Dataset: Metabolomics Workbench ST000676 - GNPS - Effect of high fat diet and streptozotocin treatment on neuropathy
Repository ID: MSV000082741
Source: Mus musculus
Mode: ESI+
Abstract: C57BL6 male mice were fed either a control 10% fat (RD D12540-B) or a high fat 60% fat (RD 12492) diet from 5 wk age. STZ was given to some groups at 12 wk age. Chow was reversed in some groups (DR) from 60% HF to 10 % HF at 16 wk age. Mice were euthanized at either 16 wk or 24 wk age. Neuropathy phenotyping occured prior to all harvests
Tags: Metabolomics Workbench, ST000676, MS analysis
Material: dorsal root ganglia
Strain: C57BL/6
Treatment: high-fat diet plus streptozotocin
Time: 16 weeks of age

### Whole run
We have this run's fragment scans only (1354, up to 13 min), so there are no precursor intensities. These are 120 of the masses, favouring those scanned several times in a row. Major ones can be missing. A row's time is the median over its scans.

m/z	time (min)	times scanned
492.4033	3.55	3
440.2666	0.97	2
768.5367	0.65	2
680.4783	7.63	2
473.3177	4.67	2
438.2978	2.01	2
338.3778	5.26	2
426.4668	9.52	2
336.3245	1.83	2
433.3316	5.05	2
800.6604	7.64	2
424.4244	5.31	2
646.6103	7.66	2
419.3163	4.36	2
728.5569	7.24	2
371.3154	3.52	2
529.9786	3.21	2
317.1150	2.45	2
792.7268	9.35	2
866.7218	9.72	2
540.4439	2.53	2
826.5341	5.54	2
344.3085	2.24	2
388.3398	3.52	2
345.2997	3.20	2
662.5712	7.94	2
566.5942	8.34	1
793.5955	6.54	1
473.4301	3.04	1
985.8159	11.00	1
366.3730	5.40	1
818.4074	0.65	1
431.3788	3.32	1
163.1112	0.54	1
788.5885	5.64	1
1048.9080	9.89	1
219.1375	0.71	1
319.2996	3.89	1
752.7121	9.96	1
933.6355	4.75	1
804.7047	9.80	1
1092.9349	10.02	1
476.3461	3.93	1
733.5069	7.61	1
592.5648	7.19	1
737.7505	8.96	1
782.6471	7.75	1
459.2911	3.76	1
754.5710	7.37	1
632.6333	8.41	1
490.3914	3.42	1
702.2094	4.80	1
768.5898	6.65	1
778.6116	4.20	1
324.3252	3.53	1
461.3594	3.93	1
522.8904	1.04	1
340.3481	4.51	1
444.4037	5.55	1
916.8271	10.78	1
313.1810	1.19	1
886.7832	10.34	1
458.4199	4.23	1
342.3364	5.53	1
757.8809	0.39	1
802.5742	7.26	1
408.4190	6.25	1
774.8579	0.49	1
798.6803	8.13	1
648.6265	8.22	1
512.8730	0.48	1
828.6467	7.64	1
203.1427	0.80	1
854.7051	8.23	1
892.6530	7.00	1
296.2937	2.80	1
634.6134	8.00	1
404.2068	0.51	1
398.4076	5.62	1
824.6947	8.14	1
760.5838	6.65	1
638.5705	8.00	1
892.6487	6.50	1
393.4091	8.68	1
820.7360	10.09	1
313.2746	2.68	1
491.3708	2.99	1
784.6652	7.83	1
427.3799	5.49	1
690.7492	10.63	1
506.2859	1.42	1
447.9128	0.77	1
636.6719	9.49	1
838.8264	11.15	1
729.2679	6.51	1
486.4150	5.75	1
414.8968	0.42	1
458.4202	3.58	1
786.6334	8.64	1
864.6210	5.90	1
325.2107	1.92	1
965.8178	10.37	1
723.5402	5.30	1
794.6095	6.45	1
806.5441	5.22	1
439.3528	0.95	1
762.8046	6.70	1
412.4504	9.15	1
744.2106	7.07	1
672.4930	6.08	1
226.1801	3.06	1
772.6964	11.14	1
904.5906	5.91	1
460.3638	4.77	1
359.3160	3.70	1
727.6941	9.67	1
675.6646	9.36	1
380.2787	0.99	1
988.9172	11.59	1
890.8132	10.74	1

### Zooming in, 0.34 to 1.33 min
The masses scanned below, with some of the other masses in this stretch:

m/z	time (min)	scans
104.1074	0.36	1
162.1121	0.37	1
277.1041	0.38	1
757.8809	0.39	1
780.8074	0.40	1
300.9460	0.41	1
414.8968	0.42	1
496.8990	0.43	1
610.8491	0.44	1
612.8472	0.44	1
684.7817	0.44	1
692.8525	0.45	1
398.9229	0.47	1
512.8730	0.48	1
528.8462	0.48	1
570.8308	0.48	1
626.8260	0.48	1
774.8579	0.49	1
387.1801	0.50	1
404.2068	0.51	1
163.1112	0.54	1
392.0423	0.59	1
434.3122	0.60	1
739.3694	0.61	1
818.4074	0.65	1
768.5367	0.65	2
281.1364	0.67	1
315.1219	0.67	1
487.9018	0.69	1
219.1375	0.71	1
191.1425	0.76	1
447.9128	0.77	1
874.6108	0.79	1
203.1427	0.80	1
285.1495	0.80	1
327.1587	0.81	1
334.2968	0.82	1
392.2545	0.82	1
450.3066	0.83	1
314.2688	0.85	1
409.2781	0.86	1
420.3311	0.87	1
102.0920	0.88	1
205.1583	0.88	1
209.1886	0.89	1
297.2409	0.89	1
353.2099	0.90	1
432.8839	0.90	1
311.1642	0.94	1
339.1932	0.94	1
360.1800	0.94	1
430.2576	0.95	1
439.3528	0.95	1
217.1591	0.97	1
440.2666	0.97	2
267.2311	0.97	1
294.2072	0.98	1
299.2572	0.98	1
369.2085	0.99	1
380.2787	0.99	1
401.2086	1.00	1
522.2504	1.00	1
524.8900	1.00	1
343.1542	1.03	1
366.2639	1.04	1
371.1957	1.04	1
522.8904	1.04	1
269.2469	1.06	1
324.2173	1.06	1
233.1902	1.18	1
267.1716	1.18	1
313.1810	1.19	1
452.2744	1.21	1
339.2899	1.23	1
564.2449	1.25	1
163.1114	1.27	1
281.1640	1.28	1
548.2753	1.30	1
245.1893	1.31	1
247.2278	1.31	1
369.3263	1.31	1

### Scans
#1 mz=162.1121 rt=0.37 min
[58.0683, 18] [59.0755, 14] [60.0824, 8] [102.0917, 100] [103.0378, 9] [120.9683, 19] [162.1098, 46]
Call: Composition C7H16NO3+; not identified further.
Annotated peaks:
- 102.0917 = C5H12NO+

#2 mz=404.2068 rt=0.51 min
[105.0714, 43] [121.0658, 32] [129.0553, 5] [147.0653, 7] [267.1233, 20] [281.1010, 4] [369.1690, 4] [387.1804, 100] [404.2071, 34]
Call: C22H30NO6+; most likely C22H26O6 as [M+NH4]+. No structure assigned.
Annotated peaks:
- 121.0658 = C8H9O+
- 129.0553 = C6H9O3+
- 147.0653 = C6H11O4+
- 267.1233 = C14H19O5+
- 281.1010 = C14H17O6+
- 369.1690 = C22H25O5+
- 387.1804 = C22H27O6+
- 404.2071 = precursor
Candidates for C22H26O6 [M+NH4]+, with the chance of each:
- Cc1ccc(C2OC3COC(c4ccc(C)cc4)OC3C(C(O)CO)O2)cc1: 0.47
- Cc1cccc(C2OC3COC(c4cccc(C)c4)OC3C(C(O)CO)O2)c1: 0.06
- Cc1ccccc1C1OC2COC(c3ccccc3C)OC2C(C(O)CO)O1: 0.05
- Cc1ccc(C2OCC(C3OC(c4ccc(C)cc4)OC3C(O)CO)O2)cc1: 0.04
- not listed: 0.38

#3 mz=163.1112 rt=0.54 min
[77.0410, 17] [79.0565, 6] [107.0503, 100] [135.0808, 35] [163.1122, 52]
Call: Composition C11H15O+; not identified further.
Annotated peaks:
- 107.0503 = C7H7O+
- 135.0808 = C9H11O+
- 163.1122 = precursor

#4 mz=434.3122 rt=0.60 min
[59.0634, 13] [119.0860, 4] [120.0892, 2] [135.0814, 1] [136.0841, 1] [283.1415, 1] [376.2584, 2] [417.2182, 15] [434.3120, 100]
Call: Small ions: 135.0814 C9H11O+, 119.0860 C9H11+.

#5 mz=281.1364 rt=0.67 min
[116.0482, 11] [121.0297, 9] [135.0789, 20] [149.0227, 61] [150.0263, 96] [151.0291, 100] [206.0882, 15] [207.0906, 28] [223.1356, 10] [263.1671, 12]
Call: Composition C15H21O5+; not identified further. A better scan would help confirm this. Much of the strong signal is not assigned to this ion.

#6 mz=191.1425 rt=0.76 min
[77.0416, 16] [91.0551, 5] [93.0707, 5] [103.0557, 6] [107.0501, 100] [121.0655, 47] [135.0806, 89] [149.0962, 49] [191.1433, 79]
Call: Composition C13H19O+; not identified further.
Annotated peaks:
- 91.0551 = C7H7+
- 93.0707 = C7H9+
- 107.0501 = C7H7O+
- 121.0655 = C8H9O+
- 135.0806 = C9H11O+
- 149.0962 = C10H13O+
- 191.1433 = precursor

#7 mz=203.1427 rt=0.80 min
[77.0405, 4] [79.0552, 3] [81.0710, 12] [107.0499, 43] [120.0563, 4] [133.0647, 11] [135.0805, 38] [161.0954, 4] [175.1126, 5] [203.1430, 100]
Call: Composition C14H19O+; not identified further.
Annotated peaks:
- 79.0552 = C6H7+
- 81.0710 = C6H9+
- 107.0499 = C7H7O+
- 133.0647 = C9H9O+
- 135.0805 = C9H11O+
- 161.0954 = C11H13O+
- 175.1126 = C12H15O+
- 203.1430 = precursor

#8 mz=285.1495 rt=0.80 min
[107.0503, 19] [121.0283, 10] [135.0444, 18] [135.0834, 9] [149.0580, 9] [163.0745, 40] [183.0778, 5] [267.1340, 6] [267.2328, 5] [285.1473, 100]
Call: Tentative composition C18H21O3+. A better scan would help confirm this.
Annotated peaks:
- 107.0503 = C7H7O+
- 121.0283 = C7H5O2+
- 135.0444 = C8H7O2+
- 163.0745 = C10H11O2+
- 285.1473 = precursor

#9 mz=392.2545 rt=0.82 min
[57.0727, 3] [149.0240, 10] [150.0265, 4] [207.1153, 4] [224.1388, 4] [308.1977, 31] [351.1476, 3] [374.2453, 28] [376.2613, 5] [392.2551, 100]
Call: C21H34N3O4+; most likely C21H33N3O4 as [M+H]+. No structure assigned.
Annotated peaks:
- 149.0240 = C8H5O3+
- 224.1388 = C11H18N3O2+
- 308.1977 = C16H26N3O3+
- 374.2453 = C21H32N3O3+
- 392.2551 = precursor
Candidates for C21H33N3O4 [M+H]+, with the chance of each:
- CC(C)(C)C(=O)Nc1cc(NC(=O)C(C)(C)C)c(O)c(NC(=O)C(C)(C)C)c1 (in silico): 0.12
- not listed: 0.88

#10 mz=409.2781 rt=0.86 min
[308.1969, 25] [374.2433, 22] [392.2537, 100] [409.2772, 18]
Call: Appears at about the same time as scan 9, and the two masses fit one molecule, C21H33N3O4, as [M+H]+ there and [M+NH4]+ here. So this ion is probably C21H37N4O4+.
Annotated peaks:
- 308.1969 = C16H26N3O3+
- 374.2433 = C21H32N3O3+
- 392.2537 = C21H34N3O4+
- 409.2772 = precursor
Candidates for C21H33N3O4 [M+NH4]+, with the chance of each:
- CC(C)(C)C(=O)Nc1cc(NC(=O)C(C)(C)C)c(O)c(NC(=O)C(C)(C)C)c1 (in silico): 0.17
- not listed: 0.83

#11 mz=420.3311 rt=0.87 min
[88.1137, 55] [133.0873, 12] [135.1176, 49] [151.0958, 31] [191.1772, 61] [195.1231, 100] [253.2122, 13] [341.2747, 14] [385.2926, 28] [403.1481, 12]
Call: Small ions: 135.1176 C10H15+.

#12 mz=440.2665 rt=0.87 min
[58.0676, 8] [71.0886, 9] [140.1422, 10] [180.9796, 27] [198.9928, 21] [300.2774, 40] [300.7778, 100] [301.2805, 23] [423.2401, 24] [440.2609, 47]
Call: Composition C20H42NO7S+; not identified further. A better scan would help confirm this.

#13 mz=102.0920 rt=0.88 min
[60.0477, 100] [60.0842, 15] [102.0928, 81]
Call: Tentative composition C5H12NO+.

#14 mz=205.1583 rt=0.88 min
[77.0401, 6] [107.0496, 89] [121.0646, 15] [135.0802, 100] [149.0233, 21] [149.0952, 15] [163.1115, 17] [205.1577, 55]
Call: Composition C14H21O+; not identified further.
Annotated peaks:
- 107.0496 = C7H7O+
- 121.0646 = C8H9O+
- 135.0802 = C9H11O+
- 149.0952 = C10H13O+
- 163.1115 = C11H15O+
- 205.1577 = precursor

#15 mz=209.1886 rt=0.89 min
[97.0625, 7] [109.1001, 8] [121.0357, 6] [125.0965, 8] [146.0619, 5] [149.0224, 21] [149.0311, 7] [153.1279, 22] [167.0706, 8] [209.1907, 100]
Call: Composition C14H25O+; not identified further. A better scan would help confirm this.

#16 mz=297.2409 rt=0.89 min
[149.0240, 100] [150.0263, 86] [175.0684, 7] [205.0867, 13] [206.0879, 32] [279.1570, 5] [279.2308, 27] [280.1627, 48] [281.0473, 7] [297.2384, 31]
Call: Tentative composition C18H33O3+. The call may need more than this one scan.

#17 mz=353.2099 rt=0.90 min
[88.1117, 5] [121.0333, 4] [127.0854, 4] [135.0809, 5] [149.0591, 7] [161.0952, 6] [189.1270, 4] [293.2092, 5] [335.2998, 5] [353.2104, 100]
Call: Tentative composition C23H29O3+.

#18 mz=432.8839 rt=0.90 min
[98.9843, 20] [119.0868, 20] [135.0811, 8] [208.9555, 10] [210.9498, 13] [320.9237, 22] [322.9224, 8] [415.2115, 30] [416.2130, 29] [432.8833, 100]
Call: Likely inorganic or metal-containing ion. A better scan would help confirm this.

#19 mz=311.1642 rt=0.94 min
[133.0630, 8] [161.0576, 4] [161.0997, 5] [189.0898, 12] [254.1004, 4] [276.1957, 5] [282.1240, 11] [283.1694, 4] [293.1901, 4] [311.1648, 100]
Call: Tentative composition C20H23O3+.

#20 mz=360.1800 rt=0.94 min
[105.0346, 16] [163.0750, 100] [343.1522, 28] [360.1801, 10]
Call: Tentatively Di(propylene glycol) dibenzoate, CC(COCC(C)OC(=O)c1ccccc1)OC(=O)c1ccccc1 or a related isomer (C20H22O5, [M+NH4]+).
Annotated peaks:
- 105.0346 = C7H5O+
- 163.0750 = C10H11O2+
- 343.1522 = C20H23O5+
- 360.1801 = precursor
Candidates for C20H22O5 [M+NH4]+, with the chance of each:
- Di(propylene glycol) dibenzoate, CC(COCC(C)OC(=O)c1ccccc1)OC(=O)c1ccccc1: 0.40
- 3-(3-benzoyloxypropoxy)propyl benzoate, O=C(OCCCOCCCOC(=O)c1ccccc1)c1ccccc1: 0.08
- 2-(2-benzoyloxypropoxy)propyl benzoate, CC(COC(=O)c1ccccc1)OCC(C)OC(=O)c1ccccc1: 0.04
- 2-(1-benzoyloxypropan-2-yloxy)propyl benzoate, CC(COC(=O)c1ccccc1)OC(C)COC(=O)c1ccccc1: 0.03
- not listed: 0.45

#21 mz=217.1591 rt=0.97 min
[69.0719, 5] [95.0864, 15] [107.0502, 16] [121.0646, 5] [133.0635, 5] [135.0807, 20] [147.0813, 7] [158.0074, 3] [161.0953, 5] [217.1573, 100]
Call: Composition C15H21O+; not identified further.
Annotated peaks:
- 95.0864 = C7H11+
- 107.0502 = C7H7O+
- 121.0646 = C8H9O+
- 135.0807 = C9H11O+
- 147.0813 = C10H11O+
- 161.0953 = C11H13O+
- 217.1573 = precursor

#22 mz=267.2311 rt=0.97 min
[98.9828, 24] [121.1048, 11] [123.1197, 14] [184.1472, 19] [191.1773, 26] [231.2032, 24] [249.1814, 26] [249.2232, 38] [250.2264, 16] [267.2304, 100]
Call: No annotation.

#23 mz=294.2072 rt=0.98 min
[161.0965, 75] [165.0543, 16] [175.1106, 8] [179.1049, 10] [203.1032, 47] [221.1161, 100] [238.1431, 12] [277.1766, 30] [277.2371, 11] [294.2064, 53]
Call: C17H28NO3+; most likely C17H24O3 as [M+NH4]+. No structure assigned. A better scan would help confirm this.
Annotated peaks:
- 161.0965 = C11H13O+
- 165.0543 = C9H9O3+
- 221.1161 = C13H17O3+
- 238.1431 = C13H20NO3+
- 294.2064 = precursor

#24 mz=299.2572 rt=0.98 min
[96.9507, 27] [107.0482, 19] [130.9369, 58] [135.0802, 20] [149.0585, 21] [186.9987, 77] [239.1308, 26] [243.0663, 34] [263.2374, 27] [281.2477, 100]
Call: C18H35O3+; most likely C18H34O3 as [M+H]+. No structure assigned.

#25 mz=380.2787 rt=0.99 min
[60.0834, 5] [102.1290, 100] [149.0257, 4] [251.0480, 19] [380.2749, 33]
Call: Tentative composition C22H38NO4+. A better scan would help confirm this.
Annotated peaks:
- 102.1290 = C6H16N+

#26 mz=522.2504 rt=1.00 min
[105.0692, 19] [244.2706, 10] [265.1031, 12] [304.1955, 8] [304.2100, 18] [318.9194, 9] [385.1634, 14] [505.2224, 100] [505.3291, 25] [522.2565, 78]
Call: Unknown.

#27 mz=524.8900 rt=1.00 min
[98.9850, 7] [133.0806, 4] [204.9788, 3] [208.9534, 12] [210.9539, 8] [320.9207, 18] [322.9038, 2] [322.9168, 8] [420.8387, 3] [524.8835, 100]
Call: Likely inorganic or metal-containing ion.

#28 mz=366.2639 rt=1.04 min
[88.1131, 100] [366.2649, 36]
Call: Tentative composition C21H36NO4+.
Annotated peaks:
- 88.1131 = C5H14N+
- 366.2649 = precursor

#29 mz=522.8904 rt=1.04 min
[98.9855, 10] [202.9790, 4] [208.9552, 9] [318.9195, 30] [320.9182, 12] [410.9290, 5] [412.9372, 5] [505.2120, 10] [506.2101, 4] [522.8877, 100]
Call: Likely inorganic or metal-containing ion.

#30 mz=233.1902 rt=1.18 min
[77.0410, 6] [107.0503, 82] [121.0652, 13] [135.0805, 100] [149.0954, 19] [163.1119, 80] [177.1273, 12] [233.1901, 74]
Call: Composition C16H25O+; not identified further.
Annotated peaks:
- 107.0503 = C7H7O+
- 121.0652 = C8H9O+
- 135.0805 = C9H11O+
- 149.0954 = C10H13O+
- 163.1119 = C11H15O+
- 177.1273 = C12H17O+
- 233.1901 = precursor

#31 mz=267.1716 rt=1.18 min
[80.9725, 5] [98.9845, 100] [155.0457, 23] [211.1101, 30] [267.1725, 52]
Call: C12H27O4P, seen as [M+H]+; assigned to Tributyl phosphate, CCCCOP(=O)(OCCCC)OCCCC.
Annotated peaks:
- 98.9845 = H4O4P+
- 211.1101 = C8H20O4P+ (*OP(=O)(OCCCC)OCCCC)
- 267.1725 = precursor
Candidates for C12H27O4P [M+H]+, with the chance of each:
- Tributyl phosphate, CCCCOP(=O)(OCCCC)OCCCC: 0.92
- not listed: 0.08

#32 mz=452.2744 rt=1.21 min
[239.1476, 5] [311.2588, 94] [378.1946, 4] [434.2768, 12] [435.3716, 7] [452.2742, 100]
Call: lysophosphatidylethanolamine; LPE 16:1; C21H42NO7P; [M+H]+.
Annotated peaks:
- 311.2588 = C19H35O3+
- 452.2742 = precursor

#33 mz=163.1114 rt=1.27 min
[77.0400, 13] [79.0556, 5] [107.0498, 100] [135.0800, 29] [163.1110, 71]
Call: Composition C11H15O+; not identified further.
Annotated peaks:
- 107.0498 = C7H7O+
- 135.0800 = C9H11O+
- 163.1110 = precursor

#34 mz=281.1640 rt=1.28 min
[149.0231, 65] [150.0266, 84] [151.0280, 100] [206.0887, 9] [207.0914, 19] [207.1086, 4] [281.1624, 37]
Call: Tentative composition C16H23O4+. The selected precursor is its M+2 isotope peak.

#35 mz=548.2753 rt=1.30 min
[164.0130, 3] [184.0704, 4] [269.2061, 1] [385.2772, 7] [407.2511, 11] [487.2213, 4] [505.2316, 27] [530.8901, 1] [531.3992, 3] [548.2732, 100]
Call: Composition C27H44NNaO7P+; not identified further.
Annotated peaks:
- 487.2213 = C25H37NaO6P+
- 505.2316 = C25H39NaO7P+
- 548.2732 = precursor

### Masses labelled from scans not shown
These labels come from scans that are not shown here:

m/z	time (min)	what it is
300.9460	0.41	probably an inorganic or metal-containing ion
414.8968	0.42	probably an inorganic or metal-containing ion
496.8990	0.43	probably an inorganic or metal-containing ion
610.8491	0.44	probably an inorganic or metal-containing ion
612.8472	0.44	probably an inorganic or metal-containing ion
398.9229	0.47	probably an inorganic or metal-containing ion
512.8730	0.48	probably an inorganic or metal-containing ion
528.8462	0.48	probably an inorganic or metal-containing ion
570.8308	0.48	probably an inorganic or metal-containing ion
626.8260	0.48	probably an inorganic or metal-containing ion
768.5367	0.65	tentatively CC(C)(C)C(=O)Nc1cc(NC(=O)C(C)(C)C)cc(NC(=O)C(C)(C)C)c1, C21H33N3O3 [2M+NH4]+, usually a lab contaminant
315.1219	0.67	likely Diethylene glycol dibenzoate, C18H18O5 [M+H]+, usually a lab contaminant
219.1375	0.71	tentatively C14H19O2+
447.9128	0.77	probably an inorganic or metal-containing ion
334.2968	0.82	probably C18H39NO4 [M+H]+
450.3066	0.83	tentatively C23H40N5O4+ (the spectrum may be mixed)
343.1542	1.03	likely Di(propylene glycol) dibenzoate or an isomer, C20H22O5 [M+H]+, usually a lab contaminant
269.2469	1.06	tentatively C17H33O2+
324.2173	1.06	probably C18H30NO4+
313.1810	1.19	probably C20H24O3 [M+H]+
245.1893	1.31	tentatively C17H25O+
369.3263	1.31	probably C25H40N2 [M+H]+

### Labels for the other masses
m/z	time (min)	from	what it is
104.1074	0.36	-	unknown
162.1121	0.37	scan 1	C7H16NO3+
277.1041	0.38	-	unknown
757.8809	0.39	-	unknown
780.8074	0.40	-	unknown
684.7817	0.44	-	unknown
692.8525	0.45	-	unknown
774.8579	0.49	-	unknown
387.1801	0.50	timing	probably [M+H]+ of the molecule that gives 404.2068 (C22H26O6)
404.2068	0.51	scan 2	probably C22H26O6 [M+NH4]+
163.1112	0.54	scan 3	C11H15O+
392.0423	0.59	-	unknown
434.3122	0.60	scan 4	unknown
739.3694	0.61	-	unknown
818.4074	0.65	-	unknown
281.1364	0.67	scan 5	probably C15H21O5+ (the spectrum may be mixed)
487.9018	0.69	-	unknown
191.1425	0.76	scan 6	C13H19O+
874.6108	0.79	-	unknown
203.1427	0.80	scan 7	C14H19O+
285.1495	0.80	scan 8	tentatively C18H21O3+
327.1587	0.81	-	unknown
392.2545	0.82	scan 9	probably C21H33N3O4 [M+H]+
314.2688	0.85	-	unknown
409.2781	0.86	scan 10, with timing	probably [M+NH4]+ of the molecule that gives 392.2545 (C21H33N3O4)
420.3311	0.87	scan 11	unknown
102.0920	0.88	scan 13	tentatively C5H12NO+
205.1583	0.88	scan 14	C14H21O+
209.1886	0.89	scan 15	probably C14H25O+
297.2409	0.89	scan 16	tentatively C18H33O3+
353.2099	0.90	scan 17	tentatively C23H29O3+
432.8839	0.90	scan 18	probably an inorganic or metal-containing ion
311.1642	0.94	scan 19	tentatively C20H23O3+
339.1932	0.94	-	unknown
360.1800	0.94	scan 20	tentatively Di(propylene glycol) dibenzoate or an isomer, C20H22O5 [M+NH4]+, usually a lab contaminant
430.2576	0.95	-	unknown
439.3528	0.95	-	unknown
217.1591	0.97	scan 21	C15H21O+
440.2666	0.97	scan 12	probably C20H42NO7S+
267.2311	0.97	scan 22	unknown
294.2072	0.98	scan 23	probably C17H24O3 [M+NH4]+
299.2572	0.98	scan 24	probably C18H34O3 [M+H]+
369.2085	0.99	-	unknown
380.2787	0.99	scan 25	tentatively C22H38NO4+
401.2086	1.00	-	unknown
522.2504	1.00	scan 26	unknown
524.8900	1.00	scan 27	probably an inorganic or metal-containing ion
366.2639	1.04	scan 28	tentatively C21H36NO4+
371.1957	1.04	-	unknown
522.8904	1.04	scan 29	probably an inorganic or metal-containing ion
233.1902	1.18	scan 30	C16H25O+
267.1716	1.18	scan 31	Tributyl phosphate, C12H27O4P [M+H]+, usually a lab contaminant
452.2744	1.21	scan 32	LPE 16:1, C21H42NO7P [M+H]+
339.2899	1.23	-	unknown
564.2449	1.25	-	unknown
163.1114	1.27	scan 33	C11H15O+
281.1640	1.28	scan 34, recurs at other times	perhaps an isotope peak of C16H23O4+ (perhaps background, or a peak's tail)
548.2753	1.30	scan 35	C27H44NNaO7P+
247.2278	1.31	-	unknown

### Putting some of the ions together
- At 0.51 min, 2 masses probably come from one molecule, C22H26O6: 404.2068 [M+NH4]+ and 387.1801 [M+H]+.
- At 0.82 min, 2 masses probably come from one molecule, C21H33N3O4: 392.2545 [M+H]+ and 409.2781 [M+NH4]+.